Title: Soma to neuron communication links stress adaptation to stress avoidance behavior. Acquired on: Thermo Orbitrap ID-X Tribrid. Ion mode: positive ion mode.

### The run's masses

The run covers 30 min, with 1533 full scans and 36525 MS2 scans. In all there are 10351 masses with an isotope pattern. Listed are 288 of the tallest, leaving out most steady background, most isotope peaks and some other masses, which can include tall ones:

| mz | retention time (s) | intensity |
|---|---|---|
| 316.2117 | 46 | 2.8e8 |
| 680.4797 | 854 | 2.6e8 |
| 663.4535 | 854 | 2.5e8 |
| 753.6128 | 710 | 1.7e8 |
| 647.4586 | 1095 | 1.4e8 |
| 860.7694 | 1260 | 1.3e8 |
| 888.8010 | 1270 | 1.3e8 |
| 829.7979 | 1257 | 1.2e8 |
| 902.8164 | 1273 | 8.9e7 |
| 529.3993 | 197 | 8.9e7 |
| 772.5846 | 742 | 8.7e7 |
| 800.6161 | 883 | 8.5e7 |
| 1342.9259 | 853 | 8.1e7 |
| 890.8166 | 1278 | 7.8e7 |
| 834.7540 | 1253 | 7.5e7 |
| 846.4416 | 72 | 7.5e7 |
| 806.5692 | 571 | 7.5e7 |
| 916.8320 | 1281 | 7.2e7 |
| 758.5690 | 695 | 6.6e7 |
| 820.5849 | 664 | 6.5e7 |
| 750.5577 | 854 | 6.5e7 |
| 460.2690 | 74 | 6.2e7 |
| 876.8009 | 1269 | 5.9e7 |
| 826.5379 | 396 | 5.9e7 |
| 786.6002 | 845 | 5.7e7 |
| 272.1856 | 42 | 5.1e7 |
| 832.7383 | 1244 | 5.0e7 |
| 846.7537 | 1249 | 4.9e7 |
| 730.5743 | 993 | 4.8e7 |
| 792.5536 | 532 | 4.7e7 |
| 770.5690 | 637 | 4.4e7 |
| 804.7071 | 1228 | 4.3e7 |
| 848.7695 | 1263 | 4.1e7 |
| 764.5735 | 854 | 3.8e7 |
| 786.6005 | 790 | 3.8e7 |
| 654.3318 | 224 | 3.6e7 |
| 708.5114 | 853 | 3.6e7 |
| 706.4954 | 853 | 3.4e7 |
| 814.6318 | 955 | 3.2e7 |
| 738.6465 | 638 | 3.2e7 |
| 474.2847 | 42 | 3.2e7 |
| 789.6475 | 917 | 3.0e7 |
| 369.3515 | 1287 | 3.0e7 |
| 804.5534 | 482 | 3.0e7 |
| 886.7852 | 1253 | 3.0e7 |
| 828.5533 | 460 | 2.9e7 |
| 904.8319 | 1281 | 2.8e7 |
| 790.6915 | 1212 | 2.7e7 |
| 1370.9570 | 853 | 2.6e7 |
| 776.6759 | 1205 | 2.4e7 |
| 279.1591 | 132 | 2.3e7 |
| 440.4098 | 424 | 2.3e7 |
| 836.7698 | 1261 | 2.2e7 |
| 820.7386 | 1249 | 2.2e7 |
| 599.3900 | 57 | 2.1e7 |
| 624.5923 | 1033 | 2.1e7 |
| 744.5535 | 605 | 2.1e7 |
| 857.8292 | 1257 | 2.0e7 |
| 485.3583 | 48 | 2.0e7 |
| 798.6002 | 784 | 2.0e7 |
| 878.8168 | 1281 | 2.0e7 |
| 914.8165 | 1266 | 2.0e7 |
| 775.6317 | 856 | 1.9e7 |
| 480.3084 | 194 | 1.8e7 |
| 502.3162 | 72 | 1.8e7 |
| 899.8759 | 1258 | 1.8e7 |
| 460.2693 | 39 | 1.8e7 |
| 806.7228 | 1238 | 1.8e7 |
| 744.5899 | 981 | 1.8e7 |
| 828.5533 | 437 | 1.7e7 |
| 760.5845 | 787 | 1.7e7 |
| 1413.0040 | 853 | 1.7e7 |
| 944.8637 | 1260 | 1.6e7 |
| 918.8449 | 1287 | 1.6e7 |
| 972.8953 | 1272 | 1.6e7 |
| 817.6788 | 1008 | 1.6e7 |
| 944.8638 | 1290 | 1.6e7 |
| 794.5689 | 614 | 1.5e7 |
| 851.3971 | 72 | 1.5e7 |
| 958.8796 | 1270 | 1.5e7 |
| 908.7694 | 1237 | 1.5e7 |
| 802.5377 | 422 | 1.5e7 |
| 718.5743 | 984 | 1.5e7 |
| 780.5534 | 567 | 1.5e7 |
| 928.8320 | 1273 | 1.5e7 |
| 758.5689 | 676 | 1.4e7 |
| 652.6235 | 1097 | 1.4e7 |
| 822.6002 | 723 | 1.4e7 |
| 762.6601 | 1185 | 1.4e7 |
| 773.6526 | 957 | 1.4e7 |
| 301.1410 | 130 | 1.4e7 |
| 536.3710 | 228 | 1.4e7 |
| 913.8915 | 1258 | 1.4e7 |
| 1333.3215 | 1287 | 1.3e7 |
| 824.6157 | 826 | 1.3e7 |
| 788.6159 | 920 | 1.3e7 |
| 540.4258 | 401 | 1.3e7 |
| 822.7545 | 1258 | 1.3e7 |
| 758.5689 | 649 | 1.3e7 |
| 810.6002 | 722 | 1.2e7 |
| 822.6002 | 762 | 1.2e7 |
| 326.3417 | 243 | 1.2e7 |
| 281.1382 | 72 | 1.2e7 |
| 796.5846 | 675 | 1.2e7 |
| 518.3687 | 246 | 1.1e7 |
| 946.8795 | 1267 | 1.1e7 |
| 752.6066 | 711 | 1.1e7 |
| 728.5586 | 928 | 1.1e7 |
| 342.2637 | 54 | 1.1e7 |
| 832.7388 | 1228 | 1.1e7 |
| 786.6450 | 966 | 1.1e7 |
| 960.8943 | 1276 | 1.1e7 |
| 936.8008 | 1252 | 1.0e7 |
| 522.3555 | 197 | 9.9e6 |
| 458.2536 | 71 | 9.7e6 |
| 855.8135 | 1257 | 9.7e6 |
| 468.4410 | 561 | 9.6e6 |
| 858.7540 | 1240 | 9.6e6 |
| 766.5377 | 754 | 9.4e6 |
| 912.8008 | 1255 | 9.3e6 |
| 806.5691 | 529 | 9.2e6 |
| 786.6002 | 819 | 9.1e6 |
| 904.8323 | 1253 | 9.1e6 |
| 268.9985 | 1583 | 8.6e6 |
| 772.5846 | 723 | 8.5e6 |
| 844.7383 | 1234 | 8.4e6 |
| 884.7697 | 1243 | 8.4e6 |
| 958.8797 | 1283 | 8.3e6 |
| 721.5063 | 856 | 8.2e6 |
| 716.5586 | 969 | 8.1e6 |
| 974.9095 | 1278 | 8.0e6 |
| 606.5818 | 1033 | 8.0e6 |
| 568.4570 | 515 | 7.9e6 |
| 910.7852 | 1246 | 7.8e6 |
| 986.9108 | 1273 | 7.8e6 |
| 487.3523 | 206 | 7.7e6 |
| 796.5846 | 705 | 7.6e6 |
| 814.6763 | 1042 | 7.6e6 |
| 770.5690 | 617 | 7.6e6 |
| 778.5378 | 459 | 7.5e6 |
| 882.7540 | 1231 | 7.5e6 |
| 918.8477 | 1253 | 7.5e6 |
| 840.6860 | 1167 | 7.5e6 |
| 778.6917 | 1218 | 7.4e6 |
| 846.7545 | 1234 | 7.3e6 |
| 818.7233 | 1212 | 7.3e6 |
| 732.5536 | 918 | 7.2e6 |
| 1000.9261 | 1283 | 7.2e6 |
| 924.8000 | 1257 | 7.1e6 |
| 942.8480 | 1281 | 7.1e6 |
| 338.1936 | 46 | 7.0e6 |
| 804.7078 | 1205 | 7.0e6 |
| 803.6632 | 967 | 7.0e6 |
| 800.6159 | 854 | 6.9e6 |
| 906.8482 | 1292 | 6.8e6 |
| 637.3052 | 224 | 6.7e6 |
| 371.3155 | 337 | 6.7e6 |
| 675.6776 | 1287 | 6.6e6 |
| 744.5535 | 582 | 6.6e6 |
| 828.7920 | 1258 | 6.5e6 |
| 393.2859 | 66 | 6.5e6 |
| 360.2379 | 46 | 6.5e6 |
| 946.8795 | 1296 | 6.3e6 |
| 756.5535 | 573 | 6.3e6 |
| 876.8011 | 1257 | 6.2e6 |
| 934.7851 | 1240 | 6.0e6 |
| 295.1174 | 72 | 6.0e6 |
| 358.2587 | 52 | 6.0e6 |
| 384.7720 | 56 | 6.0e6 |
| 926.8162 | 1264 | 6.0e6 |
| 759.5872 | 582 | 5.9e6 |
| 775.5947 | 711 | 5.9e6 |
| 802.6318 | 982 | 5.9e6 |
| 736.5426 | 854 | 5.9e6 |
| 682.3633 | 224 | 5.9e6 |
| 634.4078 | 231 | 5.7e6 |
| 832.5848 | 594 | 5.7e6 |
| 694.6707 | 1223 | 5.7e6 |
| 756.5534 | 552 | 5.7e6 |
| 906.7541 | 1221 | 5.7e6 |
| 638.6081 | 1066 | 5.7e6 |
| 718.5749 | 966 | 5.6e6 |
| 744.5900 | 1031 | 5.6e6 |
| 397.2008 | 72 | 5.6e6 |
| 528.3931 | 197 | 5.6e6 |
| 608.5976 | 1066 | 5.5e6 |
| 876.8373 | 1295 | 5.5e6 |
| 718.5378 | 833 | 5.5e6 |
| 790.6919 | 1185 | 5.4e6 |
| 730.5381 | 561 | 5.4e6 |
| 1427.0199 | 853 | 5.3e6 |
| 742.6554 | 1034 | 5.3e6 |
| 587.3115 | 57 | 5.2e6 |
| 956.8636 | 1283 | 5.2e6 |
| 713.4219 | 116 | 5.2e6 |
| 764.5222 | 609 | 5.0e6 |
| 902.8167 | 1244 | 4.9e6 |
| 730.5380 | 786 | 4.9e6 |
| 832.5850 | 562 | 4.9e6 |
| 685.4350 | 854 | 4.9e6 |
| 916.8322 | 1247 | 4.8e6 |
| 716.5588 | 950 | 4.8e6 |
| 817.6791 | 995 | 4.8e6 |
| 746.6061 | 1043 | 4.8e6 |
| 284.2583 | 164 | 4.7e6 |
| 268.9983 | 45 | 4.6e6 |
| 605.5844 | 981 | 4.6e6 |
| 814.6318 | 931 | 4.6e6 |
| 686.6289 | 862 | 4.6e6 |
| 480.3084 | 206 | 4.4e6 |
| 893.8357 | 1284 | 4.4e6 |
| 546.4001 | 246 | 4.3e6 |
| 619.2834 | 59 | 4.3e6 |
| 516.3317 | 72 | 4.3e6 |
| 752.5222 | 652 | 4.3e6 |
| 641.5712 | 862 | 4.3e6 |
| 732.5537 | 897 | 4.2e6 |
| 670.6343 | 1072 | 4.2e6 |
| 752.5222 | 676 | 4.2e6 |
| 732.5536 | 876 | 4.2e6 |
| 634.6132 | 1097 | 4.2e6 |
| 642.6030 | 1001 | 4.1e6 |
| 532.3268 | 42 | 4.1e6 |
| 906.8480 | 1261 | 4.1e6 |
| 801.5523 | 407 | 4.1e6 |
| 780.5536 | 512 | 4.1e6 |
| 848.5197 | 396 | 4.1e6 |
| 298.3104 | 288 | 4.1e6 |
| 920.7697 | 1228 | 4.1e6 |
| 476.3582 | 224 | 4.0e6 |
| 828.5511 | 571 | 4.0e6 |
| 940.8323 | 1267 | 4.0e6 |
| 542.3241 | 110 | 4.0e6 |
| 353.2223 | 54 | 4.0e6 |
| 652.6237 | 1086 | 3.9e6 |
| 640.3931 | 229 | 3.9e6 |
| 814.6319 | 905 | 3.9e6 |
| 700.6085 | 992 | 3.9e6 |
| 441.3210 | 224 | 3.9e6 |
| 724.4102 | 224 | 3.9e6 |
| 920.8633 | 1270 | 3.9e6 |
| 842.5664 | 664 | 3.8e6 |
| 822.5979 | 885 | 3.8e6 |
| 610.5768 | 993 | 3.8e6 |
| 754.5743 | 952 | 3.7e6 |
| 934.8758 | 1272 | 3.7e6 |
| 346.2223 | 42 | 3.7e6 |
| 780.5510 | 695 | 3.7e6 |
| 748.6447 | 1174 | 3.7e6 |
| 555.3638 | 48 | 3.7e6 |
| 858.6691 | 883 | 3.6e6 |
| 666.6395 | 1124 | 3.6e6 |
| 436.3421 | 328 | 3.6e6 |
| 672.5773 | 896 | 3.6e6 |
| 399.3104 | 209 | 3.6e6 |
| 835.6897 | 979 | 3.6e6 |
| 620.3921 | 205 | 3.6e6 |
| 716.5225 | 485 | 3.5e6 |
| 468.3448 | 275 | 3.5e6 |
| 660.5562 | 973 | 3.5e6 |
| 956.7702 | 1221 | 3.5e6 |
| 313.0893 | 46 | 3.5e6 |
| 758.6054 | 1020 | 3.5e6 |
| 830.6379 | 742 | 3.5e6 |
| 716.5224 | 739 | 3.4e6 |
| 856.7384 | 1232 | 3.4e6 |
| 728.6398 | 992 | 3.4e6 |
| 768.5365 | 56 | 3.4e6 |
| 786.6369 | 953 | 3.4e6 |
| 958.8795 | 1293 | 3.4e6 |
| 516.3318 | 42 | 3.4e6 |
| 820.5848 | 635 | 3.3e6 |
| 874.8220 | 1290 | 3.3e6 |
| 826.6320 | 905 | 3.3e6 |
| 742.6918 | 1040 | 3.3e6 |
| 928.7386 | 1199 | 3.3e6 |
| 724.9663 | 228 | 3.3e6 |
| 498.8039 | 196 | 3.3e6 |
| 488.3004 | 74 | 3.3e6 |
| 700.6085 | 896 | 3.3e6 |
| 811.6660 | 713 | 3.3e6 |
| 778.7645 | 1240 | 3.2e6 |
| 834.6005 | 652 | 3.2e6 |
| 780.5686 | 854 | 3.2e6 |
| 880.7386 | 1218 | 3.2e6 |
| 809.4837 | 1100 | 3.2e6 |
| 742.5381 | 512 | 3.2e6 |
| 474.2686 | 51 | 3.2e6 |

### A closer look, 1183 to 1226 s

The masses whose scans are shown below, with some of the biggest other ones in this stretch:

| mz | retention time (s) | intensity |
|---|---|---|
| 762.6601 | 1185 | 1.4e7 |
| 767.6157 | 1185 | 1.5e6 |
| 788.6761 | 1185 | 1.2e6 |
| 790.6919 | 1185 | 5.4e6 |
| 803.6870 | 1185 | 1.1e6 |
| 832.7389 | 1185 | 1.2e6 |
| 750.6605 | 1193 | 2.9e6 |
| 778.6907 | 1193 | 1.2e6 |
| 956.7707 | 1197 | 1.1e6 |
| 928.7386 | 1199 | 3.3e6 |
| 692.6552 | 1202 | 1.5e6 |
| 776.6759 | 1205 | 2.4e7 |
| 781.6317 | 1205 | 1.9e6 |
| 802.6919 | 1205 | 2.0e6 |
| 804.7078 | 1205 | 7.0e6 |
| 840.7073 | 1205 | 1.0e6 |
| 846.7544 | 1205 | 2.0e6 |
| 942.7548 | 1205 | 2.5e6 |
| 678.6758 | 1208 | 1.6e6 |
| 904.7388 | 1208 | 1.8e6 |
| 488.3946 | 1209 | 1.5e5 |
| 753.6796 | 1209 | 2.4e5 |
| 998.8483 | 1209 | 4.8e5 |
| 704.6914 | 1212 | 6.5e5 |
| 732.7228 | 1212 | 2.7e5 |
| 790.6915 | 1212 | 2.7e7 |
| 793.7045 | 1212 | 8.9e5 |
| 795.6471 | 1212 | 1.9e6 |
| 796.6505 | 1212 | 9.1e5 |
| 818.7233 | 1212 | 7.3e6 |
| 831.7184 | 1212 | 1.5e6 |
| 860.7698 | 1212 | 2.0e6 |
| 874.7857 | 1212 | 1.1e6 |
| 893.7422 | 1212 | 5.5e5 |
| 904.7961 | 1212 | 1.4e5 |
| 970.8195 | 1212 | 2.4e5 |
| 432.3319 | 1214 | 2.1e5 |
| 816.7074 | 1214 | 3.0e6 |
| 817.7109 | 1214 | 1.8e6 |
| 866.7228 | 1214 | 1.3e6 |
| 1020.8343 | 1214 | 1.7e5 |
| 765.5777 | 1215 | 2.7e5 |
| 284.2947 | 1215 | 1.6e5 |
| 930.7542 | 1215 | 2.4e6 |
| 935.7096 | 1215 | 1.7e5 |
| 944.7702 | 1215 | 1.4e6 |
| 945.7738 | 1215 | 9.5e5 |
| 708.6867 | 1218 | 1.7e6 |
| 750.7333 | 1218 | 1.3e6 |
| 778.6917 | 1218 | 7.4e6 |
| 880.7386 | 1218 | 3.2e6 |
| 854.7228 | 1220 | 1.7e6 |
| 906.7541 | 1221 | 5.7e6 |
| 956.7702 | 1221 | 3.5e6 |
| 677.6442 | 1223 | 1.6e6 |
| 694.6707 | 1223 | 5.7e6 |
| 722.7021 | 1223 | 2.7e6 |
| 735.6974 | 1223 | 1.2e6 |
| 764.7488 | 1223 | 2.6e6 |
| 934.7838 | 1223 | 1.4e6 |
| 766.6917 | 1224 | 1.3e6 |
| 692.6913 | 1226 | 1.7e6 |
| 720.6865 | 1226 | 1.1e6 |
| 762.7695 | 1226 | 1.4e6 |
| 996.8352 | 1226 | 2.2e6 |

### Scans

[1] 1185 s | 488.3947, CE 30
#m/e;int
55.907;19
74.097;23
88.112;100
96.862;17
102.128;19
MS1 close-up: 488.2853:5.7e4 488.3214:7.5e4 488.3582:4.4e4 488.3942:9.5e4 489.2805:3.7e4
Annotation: Small ions: 102.128 C6H16N+, 88.112 C5H14N+. No formula scored well. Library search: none. The spectrum may be mixed.

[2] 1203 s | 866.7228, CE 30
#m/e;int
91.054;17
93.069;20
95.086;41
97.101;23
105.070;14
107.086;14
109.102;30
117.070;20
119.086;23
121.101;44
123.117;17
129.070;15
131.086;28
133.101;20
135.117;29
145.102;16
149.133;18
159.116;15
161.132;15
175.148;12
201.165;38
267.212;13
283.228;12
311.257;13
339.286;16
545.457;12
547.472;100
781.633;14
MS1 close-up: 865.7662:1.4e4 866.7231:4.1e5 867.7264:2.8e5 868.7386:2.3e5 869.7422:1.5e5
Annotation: C55H96NO6+; most likely C55H92O6 as [M+NH4]+. No structure assigned. Estimated probability 0.94.
Peak formulas, by exact mass:
781.633 C50H85O6+ (loss of C5H11N)
547.472 C35H63O4+
545.457 C38H59NO+•
311.257 C19H35O3+
175.148 C13H19+
161.132 C12H17+
159.116 C12H15+
149.133 C11H17+
145.102 C11H13+
135.117 C10H15+
133.101 C10H13+
131.086 C10H11+
129.070 C10H9+
123.117 C9H15+
121.101 C9H13+
119.086 C9H11+
117.070 C9H9+
109.102 C8H13+
107.086 C8H11+
105.070 C8H9+
97.101 C7H13+
95.086 C7H11+
93.069 C7H9+
91.054 C7H7+

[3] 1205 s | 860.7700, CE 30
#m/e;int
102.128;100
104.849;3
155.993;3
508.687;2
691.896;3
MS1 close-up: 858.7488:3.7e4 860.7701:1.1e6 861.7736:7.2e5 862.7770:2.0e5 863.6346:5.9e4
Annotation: Ion formula C54H102NO6+; adduct and structure open. Estimated probability 0.94.

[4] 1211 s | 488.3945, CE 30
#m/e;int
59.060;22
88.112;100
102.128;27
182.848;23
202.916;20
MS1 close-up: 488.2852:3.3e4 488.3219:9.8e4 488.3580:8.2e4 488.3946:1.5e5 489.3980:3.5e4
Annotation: Small ions: 102.128 C6H16N+, 88.112 C5H14N+. Ranked ion formulas (unconfirmed): C27H54NO6+, score 0.56. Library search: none. The spectrum may be mixed.

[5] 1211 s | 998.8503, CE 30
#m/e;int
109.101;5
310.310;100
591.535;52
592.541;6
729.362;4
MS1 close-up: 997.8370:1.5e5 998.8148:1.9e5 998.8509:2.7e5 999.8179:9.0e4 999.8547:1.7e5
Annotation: Tentative composition C59H117NO8P+. Estimated probability 0.59.
Possible structures for C59H116NO8P [M+H]+ (probability):
CCCCCCC=CCCCCCCCCCC(=O)OC(COCCCCCCCCCCCCCCCCCC)COP(=O)(O)OCCNC(=O)CCCCCCCCCCCCCCCCC (0.10)
not listed (0.90)
Peak formulas, by exact mass:
591.535 C38H71O4+
310.310 C20H40NO+
109.101 C8H13+

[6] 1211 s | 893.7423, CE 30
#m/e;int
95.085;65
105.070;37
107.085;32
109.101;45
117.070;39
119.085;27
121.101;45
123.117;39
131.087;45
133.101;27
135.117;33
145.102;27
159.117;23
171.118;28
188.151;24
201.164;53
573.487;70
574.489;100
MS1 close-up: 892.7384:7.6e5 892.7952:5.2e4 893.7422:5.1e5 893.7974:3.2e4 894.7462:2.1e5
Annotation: Ion formula C57H98NO6+; adduct and structure open. Estimated probability 0.97. Class: Glycerolipids. The selected precursor is its M+1 isotope peak.

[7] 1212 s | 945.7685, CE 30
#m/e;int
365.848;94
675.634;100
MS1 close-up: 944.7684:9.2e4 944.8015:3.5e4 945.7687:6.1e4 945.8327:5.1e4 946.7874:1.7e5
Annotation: Tentative composition C60H101N2O6+. Another ion of the same compound would help confirm this.

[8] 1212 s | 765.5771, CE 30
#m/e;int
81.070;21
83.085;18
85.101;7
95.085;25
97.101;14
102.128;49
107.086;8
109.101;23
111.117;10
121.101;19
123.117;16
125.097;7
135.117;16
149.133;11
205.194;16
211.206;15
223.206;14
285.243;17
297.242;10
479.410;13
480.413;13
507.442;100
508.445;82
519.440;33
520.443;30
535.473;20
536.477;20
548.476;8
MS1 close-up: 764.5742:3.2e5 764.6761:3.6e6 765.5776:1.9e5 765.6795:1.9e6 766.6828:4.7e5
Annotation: Small ions: 135.117 C10H15+, 123.117 C9H15+, 121.101 C9H13+, 111.117 C8H15+, 109.101 C8H13+, 107.086 C8H11+, 102.128 C6H16N+, 97.101 C7H13+, 95.085 C7H11+, 85.101 C6H13+, 83.085 C6H11+, 81.070 C6H9+. No formula scored well. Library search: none. The spectrum may be mixed.

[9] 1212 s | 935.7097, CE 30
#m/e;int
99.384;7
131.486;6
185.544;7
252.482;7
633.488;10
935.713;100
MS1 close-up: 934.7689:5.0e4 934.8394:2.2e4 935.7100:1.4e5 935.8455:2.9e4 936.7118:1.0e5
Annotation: Tentative composition C60H96NaO6+. This scan alone may not settle the call.

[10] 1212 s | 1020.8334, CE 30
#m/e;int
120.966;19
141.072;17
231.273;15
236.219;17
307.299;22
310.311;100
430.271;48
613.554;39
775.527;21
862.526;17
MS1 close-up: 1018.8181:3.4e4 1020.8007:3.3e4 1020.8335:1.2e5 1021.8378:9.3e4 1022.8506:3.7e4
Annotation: C61H115NO8P+; most likely C61H114NO8P as [M+H]+. No structure assigned. This scan alone may not settle the call. Estimated probability 0.79.
Possible structures for C61H114NO8P [M+H]+ (probability):
CCCCC=CCCCCCCCCCCCCOCC(COP(=O)(O)OCCNC(=O)CCCCCCCCCCCCCCCCC)OC(=O)CCCCCCC=CCC=CCC=CCCCCC (0.10)
CCC=CCC=CCC=CCCCCCCCC(=O)OC(COCCCCCCCCCCC=CCCCCCCCC)COP(=O)(O)OCCNC(=O)CCCCCCCCCCCCCCCCC (0.06)
not listed (0.84)
Peak formulas, by exact mass:
613.554 C41H73O3+
430.271 C22H41NO5P+
310.311 C20H40NO+
307.299 C21H39O+

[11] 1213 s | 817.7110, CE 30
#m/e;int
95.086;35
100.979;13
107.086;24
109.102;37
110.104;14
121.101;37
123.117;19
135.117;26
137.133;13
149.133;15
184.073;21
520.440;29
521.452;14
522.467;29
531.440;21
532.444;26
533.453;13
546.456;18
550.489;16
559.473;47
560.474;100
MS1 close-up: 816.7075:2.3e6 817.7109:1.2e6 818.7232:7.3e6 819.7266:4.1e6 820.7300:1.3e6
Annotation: Ion formula C51H94NO6+; adduct and structure open. The selected precursor is its M+1 isotope peak.

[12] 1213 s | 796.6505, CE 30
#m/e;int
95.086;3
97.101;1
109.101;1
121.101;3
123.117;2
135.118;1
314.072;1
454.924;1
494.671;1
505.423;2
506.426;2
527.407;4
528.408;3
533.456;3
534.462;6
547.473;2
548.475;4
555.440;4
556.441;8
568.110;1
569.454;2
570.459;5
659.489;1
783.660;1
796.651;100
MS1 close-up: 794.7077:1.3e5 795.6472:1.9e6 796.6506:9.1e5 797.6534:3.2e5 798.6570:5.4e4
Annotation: Ion formula C49H88NaO6+; adduct and structure open. The selected precursor is its M+1 isotope peak. Estimated probability 0.98.

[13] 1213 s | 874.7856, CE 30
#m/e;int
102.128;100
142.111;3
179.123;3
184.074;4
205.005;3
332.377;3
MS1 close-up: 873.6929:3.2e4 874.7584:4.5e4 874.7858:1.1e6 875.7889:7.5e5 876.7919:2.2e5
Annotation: Tentative composition C55H104NO6+. Estimated probability 0.65.
Peak formulas, by exact mass:
102.128 C6H16N+

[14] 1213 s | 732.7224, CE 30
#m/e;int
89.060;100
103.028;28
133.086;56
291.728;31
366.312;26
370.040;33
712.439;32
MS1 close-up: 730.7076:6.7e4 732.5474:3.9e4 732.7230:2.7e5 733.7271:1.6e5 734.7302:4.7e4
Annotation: Tentative composition C48H94NO3+. Another ion of the same compound would help confirm this. Estimated probability 0.63.

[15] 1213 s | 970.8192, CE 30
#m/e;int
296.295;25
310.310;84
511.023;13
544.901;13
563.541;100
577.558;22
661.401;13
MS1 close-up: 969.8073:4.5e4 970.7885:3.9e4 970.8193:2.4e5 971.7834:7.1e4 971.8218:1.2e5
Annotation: Tentative composition C57H113NO8P+.

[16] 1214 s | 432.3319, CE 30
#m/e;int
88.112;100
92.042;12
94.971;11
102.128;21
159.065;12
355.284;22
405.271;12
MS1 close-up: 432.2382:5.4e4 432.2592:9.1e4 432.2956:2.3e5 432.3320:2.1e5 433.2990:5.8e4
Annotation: Ranked ion formulas (unconfirmed): C23H46NO6+, score 0.90. If C23H46NO6+: peaks explained: 355.284 C21H39O4+, 159.065 C7H11O4+, 102.128 C6H16N+, 88.112 C5H14N+. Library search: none. The spectrum may be mixed.

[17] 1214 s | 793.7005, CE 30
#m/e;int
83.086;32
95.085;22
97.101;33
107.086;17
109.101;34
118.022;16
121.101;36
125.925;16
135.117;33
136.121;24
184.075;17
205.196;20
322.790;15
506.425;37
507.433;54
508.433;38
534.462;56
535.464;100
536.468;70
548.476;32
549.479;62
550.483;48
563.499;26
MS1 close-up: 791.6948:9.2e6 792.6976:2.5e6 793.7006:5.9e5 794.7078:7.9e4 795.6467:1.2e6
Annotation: Tentative composition C48H93N2O6+. Another ion of the same compound would help confirm this. Estimated probability 0.79.
Peak formulas, by exact mass:
563.499 C31H67N2O6+
550.483 C34H64NO4+
536.468 C33H62NO4+
534.462 C34H62O4+•
205.196 C15H25+
184.075 C12H10NO+
135.117 C10H15+
121.101 C9H13+
109.101 C8H13+
107.086 C8H11+
97.101 C7H13+
95.085 C7H11+
83.086 C6H11+

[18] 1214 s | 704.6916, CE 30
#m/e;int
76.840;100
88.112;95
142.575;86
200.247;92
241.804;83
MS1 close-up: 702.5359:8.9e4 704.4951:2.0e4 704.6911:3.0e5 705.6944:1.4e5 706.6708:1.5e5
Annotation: Tentative composition C46H90NO3+. This scan alone may not settle the call. Much of the strong signal is not assigned to this ion.

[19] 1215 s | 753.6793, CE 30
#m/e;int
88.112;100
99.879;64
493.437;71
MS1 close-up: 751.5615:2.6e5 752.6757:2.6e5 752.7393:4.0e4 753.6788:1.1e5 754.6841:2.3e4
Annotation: Ion formula C46H90NO6+; adduct and structure open. The selected precursor is its M+1 isotope peak.

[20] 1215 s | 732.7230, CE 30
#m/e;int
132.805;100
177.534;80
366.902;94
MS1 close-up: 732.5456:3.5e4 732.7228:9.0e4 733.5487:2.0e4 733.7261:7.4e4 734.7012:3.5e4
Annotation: Tentative composition C48H94NO3+. Another ion of the same compound would help confirm this. Much of the strong signal is not assigned to this ion.

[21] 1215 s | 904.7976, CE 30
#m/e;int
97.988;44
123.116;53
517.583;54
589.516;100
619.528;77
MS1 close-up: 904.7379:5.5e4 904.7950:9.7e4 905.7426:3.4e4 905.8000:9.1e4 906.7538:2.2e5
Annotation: Ion formula C56H106NO7+; adduct and structure open. This scan alone may not settle the call.

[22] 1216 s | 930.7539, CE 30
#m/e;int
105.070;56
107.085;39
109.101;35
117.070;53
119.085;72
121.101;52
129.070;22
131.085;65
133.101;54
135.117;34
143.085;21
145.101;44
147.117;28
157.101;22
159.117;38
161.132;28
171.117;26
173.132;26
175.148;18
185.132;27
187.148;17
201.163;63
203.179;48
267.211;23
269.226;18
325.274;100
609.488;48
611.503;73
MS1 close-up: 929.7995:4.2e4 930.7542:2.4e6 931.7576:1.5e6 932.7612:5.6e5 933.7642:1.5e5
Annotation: [M+NH4]+ of TG 57:10, C60H96O6 (rule-based lipid annotation). Sum composition; the individual chains are not resolved.
Peak formulas, by exact mass:
611.503 C40H67O4+
609.488 C40H65O4+
325.274 C20H37O3+
269.226 C20H29+
267.211 C20H27+
203.179 C15H23+
201.163 C15H21+
187.148 C14H19+
185.132 C14H17+
175.148 C13H19+
173.132 C13H17+
171.117 C13H15+
161.132 C12H17+
159.117 C12H15+
157.101 C12H13+
147.117 C11H15+
145.101 C11H13+
143.085 C11H11+
135.117 C10H15+
133.101 C10H13+
131.085 C10H11+
129.070 C10H9+
121.101 C9H13+
119.085 C9H11+
117.070 C9H9+
109.101 C8H13+
107.085 C8H11+
105.070 C8H9+

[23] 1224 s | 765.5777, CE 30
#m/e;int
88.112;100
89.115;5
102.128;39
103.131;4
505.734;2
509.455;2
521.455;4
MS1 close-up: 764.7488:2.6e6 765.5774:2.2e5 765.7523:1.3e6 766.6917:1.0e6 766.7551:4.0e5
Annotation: Small ions: 102.128 C6H16N+, 88.112 C5H14N+. No formula scored well. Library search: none. The spectrum may be mixed.

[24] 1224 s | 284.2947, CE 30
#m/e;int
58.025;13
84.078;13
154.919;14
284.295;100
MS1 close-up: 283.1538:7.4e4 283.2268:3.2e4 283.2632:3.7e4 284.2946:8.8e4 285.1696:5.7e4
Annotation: Tentative composition C18H38NO+.

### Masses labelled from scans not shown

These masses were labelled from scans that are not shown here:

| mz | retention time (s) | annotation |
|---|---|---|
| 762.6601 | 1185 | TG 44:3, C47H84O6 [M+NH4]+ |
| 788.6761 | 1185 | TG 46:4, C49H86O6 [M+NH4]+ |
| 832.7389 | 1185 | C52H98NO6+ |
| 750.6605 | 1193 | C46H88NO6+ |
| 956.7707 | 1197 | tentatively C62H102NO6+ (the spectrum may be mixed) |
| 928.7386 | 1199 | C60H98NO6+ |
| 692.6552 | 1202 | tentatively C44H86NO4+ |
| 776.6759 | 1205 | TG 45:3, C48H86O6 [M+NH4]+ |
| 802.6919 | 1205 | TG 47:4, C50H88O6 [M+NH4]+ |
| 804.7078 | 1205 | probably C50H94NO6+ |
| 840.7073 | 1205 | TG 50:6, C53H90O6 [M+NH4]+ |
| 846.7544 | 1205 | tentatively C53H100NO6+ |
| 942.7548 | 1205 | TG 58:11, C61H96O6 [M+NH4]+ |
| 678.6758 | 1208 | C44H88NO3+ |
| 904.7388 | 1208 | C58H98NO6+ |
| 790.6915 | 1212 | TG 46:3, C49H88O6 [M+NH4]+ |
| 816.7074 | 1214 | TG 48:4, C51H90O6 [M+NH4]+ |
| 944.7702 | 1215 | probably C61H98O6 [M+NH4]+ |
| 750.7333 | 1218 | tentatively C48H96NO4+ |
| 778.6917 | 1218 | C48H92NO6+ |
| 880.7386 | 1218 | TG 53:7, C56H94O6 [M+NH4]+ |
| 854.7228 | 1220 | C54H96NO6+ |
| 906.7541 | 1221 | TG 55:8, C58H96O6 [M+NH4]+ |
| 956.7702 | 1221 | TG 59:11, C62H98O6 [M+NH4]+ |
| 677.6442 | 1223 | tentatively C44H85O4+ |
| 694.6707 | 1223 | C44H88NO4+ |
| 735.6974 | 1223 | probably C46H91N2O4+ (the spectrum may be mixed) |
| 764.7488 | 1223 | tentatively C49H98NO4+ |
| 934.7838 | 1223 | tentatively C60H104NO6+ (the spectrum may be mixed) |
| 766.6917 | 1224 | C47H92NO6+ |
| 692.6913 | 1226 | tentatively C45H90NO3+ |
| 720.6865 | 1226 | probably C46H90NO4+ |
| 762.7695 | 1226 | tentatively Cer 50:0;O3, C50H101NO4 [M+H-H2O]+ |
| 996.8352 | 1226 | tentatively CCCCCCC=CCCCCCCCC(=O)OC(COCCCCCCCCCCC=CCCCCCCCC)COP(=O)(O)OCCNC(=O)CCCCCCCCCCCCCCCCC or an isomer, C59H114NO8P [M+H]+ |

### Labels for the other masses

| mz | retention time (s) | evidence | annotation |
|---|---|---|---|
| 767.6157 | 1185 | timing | probably [M+Na]+ of the molecule that gives 762.6601 (TG 44:3) |
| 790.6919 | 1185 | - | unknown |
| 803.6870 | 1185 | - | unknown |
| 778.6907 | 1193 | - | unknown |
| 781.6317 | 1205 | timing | probably [M+Na]+ of the molecule that gives 776.6759 (TG 45:3) |
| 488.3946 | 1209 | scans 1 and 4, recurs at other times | unknown (perhaps background, or a peak's tail) |
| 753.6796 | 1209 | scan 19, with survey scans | probably an isotope peak of 752.6763 |
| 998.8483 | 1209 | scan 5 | tentatively C59H117NO8P+ |
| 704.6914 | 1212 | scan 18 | tentatively C46H90NO3+ (the spectrum may be mixed) |
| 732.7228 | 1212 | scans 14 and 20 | tentatively C48H94NO3+ |
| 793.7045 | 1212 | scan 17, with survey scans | probably an isotope peak of 790.6915, and not the ion that its scan alone suggests |
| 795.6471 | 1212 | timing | probably [M+Na]+ of the molecule that gives 790.6915 (TG 46:3) |
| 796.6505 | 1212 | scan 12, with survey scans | probably an isotope peak of 795.6471 |
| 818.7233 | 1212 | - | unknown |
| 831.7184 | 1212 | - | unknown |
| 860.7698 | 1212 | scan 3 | C54H102NO6+ |
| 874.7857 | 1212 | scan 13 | tentatively C55H104NO6+ |
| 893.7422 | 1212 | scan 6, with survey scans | probably an isotope peak of 892.7387 |
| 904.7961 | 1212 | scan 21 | probably C56H106NO7+ |
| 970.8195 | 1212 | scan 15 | tentatively C57H113NO8P+ |
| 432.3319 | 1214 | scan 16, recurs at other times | unknown (perhaps background, or a peak's tail) |
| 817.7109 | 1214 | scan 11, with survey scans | probably an isotope peak of 816.7074 |
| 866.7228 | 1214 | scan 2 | probably C55H92O6 [M+NH4]+ |
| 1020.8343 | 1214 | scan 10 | probably C61H114NO8P [M+H]+ |
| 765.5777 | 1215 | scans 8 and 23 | unknown |
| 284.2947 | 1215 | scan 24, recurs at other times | tentatively C18H38NO+ (perhaps background, or a peak's tail) |
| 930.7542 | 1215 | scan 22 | TG 57:10, C60H96O6 [M+NH4]+ |
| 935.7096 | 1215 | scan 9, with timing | probably [M+Na]+ of the molecule that gives 930.7542 (TG 57:10) |
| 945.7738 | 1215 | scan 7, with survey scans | probably an isotope peak of 944.7702, and not the ion that its scan alone suggests |
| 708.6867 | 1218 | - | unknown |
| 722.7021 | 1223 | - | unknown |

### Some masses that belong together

- At 1185 s, 2 masses probably come from one molecule, TG 44:3 (C47H84O6): 762.6601 [M+NH4]+ and 767.6157 [M+Na]+.
- At 1205 s, 2 masses probably come from one molecule, TG 45:3 (C48H86O6): 776.6759 [M+NH4]+ and 781.6317 [M+Na]+.
- At 1212 s, 2 masses probably come from one molecule, TG 46:3 (C49H88O6): 790.6915 [M+NH4]+ and 795.6471 [M+Na]+.
- At 1215 s, 2 masses probably come from one molecule, TG 57:10 (C60H96O6): 930.7542 [M+NH4]+ and 935.7096 [M+Na]+.